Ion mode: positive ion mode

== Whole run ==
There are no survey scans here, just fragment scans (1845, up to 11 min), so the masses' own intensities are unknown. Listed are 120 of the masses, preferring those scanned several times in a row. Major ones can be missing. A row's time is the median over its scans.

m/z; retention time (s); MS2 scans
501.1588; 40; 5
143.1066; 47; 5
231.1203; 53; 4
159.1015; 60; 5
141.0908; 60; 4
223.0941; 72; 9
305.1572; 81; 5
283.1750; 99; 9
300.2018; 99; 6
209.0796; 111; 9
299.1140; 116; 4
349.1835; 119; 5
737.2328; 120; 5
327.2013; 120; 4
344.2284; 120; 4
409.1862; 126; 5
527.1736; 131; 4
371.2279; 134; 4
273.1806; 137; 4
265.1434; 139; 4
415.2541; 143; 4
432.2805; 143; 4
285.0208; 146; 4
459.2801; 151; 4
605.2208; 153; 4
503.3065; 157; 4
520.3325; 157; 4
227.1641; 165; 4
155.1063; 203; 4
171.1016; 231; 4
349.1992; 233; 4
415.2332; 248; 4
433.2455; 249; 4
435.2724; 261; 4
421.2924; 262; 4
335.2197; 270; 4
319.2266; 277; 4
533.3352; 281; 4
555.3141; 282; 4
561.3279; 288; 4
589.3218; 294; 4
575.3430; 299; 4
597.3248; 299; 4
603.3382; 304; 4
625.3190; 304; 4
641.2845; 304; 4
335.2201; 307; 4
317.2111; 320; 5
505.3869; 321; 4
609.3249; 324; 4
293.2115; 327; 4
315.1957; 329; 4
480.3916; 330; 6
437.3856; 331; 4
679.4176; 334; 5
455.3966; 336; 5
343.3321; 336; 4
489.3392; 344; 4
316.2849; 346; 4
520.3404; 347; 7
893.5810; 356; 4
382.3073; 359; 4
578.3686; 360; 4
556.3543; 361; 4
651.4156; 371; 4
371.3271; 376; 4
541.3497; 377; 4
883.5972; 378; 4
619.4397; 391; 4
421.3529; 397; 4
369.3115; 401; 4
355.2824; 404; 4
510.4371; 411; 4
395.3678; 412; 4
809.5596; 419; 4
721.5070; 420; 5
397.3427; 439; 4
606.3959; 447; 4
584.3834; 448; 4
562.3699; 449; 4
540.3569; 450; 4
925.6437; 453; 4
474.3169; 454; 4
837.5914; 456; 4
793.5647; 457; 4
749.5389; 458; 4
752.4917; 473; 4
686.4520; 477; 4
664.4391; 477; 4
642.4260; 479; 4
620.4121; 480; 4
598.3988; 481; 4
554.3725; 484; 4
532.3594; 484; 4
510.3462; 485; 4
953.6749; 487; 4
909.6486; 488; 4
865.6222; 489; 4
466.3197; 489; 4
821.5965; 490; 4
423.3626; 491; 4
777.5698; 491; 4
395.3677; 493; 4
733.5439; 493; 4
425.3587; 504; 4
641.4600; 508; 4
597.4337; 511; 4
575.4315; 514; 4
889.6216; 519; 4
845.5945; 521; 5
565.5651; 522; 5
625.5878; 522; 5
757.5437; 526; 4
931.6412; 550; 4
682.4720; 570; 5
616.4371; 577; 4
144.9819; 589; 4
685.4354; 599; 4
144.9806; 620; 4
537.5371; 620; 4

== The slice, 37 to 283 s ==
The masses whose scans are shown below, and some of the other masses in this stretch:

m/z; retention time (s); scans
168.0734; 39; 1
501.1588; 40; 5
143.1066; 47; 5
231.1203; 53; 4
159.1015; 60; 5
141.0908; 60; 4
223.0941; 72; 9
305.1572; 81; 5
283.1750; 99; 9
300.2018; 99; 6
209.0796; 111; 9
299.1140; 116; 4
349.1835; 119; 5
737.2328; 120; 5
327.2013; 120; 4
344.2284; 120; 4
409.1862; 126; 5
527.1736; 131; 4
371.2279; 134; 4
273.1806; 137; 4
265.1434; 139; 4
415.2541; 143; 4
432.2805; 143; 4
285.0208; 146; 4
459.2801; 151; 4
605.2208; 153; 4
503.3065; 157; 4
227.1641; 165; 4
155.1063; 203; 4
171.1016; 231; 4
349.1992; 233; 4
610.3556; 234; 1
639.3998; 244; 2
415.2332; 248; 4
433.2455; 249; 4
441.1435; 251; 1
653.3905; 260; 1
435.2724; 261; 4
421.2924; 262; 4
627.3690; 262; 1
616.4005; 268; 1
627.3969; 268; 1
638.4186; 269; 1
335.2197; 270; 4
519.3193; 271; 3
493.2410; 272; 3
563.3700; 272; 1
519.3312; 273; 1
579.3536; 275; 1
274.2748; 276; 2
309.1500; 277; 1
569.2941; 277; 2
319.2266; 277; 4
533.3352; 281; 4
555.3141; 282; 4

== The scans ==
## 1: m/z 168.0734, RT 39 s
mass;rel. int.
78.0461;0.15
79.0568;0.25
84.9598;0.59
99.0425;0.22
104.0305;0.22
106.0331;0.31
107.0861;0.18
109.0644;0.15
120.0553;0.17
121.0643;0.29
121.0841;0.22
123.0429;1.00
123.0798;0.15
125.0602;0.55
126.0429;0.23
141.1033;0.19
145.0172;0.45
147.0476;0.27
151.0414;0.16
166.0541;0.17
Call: Fragments with one fitting formula: 107.0861 C8H11+. No formula scored well. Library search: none.

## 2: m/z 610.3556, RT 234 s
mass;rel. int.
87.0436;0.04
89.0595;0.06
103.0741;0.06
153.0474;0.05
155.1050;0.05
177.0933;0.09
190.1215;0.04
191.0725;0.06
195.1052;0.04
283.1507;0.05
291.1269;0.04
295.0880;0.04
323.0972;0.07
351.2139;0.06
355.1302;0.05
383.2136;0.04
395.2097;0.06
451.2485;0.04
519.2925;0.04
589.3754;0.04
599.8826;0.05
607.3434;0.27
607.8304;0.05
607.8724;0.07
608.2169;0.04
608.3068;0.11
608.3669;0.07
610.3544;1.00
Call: Best ion formula, uncertain: C30H53NNaO10+. This ion alone may not settle the call.

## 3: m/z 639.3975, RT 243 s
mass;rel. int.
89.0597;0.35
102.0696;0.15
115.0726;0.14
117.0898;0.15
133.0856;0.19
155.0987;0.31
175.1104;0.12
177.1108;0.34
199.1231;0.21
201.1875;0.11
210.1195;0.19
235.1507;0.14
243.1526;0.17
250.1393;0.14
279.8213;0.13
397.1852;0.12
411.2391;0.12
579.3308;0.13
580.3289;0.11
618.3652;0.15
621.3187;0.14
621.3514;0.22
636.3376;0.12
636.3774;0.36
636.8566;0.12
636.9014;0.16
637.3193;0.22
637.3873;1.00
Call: Fragments with one fitting formula: 89.0597 C4H9O2+. Often a marker: 89.0597 (polyethylene glycol unit); isomers are possible. No formula scored well. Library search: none.

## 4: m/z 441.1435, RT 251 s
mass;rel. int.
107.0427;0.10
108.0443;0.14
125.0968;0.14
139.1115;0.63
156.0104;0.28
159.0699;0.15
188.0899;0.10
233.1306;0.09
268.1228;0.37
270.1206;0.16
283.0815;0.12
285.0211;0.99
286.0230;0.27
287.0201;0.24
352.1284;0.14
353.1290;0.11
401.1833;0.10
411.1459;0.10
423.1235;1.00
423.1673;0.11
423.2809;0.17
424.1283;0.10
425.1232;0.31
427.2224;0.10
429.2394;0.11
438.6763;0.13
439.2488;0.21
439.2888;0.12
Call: Fragments with one fitting formula: 139.1115 C9H15O+, 108.0443 C6H6NO+. No formula scored well. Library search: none.

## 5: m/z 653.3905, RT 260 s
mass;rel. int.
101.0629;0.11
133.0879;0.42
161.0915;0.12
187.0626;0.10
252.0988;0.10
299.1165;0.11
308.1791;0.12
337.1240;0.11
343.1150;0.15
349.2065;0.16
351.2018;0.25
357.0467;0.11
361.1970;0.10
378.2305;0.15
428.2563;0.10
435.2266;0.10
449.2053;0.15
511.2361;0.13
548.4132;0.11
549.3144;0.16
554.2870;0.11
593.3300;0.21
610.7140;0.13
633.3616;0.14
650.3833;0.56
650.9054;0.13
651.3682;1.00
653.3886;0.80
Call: Fragments with one fitting formula: 161.0915 C6H13N2O3+. No formula scored well. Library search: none.

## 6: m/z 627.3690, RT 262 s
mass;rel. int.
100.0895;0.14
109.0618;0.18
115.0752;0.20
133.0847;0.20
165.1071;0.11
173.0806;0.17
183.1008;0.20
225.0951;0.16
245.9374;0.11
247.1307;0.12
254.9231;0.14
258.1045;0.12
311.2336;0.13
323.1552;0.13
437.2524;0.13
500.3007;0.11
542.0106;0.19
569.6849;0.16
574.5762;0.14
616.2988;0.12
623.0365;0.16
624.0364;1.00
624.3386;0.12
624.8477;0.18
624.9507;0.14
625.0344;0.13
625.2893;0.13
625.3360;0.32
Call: Fragments with one fitting formula: 115.0752 C6H11O2+. No formula scored well. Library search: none.

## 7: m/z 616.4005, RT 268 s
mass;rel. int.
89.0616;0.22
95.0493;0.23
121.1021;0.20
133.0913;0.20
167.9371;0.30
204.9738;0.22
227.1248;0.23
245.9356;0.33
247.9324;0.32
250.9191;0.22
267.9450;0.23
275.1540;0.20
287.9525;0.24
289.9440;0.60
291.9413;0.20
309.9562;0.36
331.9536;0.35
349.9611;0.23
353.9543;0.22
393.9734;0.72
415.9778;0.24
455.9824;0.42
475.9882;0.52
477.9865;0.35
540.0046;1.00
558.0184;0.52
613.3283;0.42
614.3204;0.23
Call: Fragments with one fitting formula: 95.0493 C6H7O+. No formula scored well. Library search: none.

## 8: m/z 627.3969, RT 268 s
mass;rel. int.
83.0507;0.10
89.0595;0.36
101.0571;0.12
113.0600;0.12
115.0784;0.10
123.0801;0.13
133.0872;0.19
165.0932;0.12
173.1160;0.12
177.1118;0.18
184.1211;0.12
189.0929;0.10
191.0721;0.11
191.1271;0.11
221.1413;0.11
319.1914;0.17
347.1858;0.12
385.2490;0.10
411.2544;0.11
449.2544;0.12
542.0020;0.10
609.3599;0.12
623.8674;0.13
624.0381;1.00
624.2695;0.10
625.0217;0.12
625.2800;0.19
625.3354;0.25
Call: Fragments with one fitting formula: 113.0600 C6H9O2+, 89.0595 C4H9O2+. Often a marker: 89.0595 (polyethylene glycol unit); isomers are possible. No formula scored well. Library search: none.

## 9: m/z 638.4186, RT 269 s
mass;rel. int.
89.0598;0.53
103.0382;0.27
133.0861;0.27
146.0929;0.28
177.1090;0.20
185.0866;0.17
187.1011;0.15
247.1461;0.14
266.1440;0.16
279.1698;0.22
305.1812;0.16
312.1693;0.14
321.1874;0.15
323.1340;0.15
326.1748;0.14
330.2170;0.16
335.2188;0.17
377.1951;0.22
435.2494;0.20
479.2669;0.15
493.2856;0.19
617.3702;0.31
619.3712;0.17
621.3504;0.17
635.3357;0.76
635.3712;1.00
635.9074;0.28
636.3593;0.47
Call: Fragments with one fitting formula: 103.0382 C4H7O3+, 89.0598 C4H9O2+. Often a marker: 89.0598 (polyethylene glycol unit); isomers are possible. No formula scored well. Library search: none.

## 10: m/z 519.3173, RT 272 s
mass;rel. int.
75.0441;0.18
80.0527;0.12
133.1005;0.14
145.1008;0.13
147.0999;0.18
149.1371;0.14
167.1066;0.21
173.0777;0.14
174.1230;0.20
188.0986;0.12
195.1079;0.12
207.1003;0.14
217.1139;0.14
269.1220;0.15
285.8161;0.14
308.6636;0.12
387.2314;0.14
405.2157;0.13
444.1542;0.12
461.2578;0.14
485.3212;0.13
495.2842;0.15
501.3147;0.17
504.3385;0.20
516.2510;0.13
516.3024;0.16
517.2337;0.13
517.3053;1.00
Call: Fragments with one fitting formula: 174.1230 C7H16N3O2+, 145.1008 C11H13+, 75.0441 C3H7O2+. No formula scored well. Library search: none.

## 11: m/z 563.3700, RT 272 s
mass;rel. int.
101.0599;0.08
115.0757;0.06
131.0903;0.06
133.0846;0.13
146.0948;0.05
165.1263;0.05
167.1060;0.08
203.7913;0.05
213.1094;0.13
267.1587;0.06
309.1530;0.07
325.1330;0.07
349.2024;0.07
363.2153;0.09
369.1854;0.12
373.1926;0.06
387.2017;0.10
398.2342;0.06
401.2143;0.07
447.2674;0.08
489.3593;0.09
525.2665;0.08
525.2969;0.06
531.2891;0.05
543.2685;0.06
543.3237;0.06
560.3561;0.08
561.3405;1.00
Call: Fragments with one fitting formula: 115.0757 C6H11O2+, 101.0599 C5H9O2+. No formula scored well. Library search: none.

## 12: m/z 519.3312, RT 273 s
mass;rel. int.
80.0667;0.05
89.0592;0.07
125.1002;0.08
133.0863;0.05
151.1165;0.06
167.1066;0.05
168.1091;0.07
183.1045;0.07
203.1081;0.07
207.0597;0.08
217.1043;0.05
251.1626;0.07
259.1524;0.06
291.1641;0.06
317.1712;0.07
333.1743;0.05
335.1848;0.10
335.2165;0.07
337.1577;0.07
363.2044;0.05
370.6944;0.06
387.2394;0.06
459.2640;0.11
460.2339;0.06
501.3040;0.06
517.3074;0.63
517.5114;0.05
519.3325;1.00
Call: Best ion formula, uncertain: C30H47O7+.

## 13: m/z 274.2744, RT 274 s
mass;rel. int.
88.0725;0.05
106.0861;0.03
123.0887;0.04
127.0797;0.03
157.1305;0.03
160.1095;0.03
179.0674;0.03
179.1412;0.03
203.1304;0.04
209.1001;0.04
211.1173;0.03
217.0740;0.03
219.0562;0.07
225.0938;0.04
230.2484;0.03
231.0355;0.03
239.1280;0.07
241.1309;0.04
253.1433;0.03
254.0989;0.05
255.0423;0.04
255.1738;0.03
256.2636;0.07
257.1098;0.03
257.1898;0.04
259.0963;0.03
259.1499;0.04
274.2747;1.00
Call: Best ion formula, uncertain: C16H36NO2+.

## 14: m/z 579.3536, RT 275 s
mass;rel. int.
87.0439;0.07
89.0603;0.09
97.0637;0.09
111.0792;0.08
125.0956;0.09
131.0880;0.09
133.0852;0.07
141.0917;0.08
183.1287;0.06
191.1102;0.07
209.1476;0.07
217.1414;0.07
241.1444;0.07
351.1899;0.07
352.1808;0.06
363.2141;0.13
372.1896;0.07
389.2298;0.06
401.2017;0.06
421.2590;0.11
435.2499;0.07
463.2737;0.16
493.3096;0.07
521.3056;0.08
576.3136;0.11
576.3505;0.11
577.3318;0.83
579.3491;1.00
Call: Fragments with one fitting formula: 89.0603 C4H9O2+, 87.0439 C4H7O2+. No formula scored well. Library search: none.

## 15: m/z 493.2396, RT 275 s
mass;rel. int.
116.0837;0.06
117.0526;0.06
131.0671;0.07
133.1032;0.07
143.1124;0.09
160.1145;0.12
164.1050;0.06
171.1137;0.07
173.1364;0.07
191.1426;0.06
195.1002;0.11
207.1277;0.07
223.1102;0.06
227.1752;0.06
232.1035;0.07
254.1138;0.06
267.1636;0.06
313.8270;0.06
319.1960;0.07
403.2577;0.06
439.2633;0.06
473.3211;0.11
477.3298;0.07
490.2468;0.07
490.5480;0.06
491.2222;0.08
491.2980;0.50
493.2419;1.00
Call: Best ion formula, uncertain: C24H38NaO9+. This ion alone may not settle the call.

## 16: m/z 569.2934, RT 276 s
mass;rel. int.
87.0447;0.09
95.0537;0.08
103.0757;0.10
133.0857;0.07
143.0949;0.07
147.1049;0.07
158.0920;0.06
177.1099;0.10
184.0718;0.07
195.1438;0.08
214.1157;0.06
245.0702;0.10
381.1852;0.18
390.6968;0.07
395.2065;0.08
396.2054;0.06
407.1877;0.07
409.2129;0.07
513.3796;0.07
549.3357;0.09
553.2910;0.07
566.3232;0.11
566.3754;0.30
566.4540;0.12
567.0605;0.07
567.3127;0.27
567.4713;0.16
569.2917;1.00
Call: Fragments with one fitting formula: 158.0920 C6H12N3O2+, 103.0757 C5H11O2+, 87.0447 C4H7O2+. No formula scored well. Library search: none.

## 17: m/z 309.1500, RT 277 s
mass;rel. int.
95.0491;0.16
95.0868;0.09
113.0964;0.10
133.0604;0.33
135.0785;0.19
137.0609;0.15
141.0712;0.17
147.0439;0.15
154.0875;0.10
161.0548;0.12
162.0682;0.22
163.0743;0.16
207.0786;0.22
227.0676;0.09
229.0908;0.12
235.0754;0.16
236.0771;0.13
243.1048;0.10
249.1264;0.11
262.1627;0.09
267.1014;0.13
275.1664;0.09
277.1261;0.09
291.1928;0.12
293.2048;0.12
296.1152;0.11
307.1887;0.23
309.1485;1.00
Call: Ion formula C20H21O3+; adduct and structure open. This scan alone may not settle the call.

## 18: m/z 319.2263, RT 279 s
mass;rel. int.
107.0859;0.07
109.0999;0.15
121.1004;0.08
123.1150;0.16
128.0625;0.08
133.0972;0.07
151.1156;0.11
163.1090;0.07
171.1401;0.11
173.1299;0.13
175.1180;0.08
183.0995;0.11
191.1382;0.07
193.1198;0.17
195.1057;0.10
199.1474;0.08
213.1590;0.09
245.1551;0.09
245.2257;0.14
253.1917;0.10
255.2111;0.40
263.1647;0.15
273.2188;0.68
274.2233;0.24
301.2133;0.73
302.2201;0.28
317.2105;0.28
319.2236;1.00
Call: Losses from the precursor: CH2O2 + H2O to 255.2111, C2H2O3 to 245.2257. Fragments with one fitting formula: 121.1004 C9H13+, 107.0859 C8H11+. No formula scored well. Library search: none.

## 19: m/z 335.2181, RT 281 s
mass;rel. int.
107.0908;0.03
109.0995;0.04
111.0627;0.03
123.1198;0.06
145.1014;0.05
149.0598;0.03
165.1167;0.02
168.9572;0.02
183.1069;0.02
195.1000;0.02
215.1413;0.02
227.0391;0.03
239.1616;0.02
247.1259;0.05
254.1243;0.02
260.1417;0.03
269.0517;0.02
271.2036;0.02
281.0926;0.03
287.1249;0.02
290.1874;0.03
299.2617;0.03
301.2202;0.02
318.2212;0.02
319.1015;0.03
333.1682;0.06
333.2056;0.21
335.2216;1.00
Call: No formula scored well. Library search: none.

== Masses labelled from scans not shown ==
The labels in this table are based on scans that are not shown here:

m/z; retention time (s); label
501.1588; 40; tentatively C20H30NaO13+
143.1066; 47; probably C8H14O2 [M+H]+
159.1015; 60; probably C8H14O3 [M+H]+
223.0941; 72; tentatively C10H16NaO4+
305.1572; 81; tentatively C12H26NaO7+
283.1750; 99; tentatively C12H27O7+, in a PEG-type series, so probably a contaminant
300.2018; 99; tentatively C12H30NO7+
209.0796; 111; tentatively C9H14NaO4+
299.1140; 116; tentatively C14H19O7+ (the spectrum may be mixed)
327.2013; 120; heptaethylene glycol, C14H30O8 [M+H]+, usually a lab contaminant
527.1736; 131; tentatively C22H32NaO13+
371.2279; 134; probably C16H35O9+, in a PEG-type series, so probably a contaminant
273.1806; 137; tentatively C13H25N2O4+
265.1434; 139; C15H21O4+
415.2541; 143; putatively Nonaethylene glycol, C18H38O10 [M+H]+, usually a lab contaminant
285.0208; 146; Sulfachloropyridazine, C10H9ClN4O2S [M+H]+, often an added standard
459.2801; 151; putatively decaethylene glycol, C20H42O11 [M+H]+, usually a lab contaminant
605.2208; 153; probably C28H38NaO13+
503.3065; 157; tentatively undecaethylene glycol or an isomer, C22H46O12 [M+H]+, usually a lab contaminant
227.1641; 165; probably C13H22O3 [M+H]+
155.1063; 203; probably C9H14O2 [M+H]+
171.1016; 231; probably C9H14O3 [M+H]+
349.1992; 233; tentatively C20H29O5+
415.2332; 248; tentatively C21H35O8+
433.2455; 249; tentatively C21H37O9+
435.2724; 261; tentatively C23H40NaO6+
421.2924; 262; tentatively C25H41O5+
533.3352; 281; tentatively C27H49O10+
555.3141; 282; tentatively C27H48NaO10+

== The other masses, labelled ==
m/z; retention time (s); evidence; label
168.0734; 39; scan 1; not assigned
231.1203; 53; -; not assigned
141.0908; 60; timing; probably [M+H-H2O]+ of the molecule that gives 159.1015 (C8H14O3)
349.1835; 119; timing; probably [M+Na]+ of the molecule that gives 327.2013 (heptaethylene glycol), usually a lab contaminant
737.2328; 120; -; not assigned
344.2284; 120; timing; probably [M+NH4]+ of the molecule that gives 327.2013 (heptaethylene glycol), usually a lab contaminant
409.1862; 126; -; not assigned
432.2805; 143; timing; probably [M+NH4]+ of the molecule that gives 415.2541 (putatively Nonaethylene glycol), usually a lab contaminant
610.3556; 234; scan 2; tentatively C30H53NNaO10+
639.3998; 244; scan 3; not assigned
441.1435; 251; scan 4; not assigned
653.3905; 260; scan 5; not assigned
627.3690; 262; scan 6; not assigned
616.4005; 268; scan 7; not assigned
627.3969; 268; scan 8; not assigned
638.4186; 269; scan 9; not assigned
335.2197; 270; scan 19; not assigned
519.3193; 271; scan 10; not assigned
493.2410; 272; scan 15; tentatively C24H38NaO9+
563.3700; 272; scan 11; not assigned
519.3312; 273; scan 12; tentatively C30H47O7+
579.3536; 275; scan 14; not assigned
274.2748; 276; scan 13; tentatively C16H36NO2+
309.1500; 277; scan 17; probably C20H21O3+
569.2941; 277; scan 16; not assigned
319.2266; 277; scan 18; not assigned

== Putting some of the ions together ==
- At 60 s, 2 masses probably come from one molecule, C8H14O3: 159.1015 [M+H]+ and 141.0908 [M+H-H2O]+.
- At 120 s, 3 masses probably come from one molecule, heptaethylene glycol (C14H30O8), usually a lab contaminant: 327.2013 [M+H]+, 349.1835 [M+Na]+ and 344.2284 [M+NH4]+.
- At 143 s, 2 masses probably come from one molecule, putatively Nonaethylene glycol (C18H38O10), usually a lab contaminant: 415.2541 [M+H]+ and 432.2805 [M+NH4]+.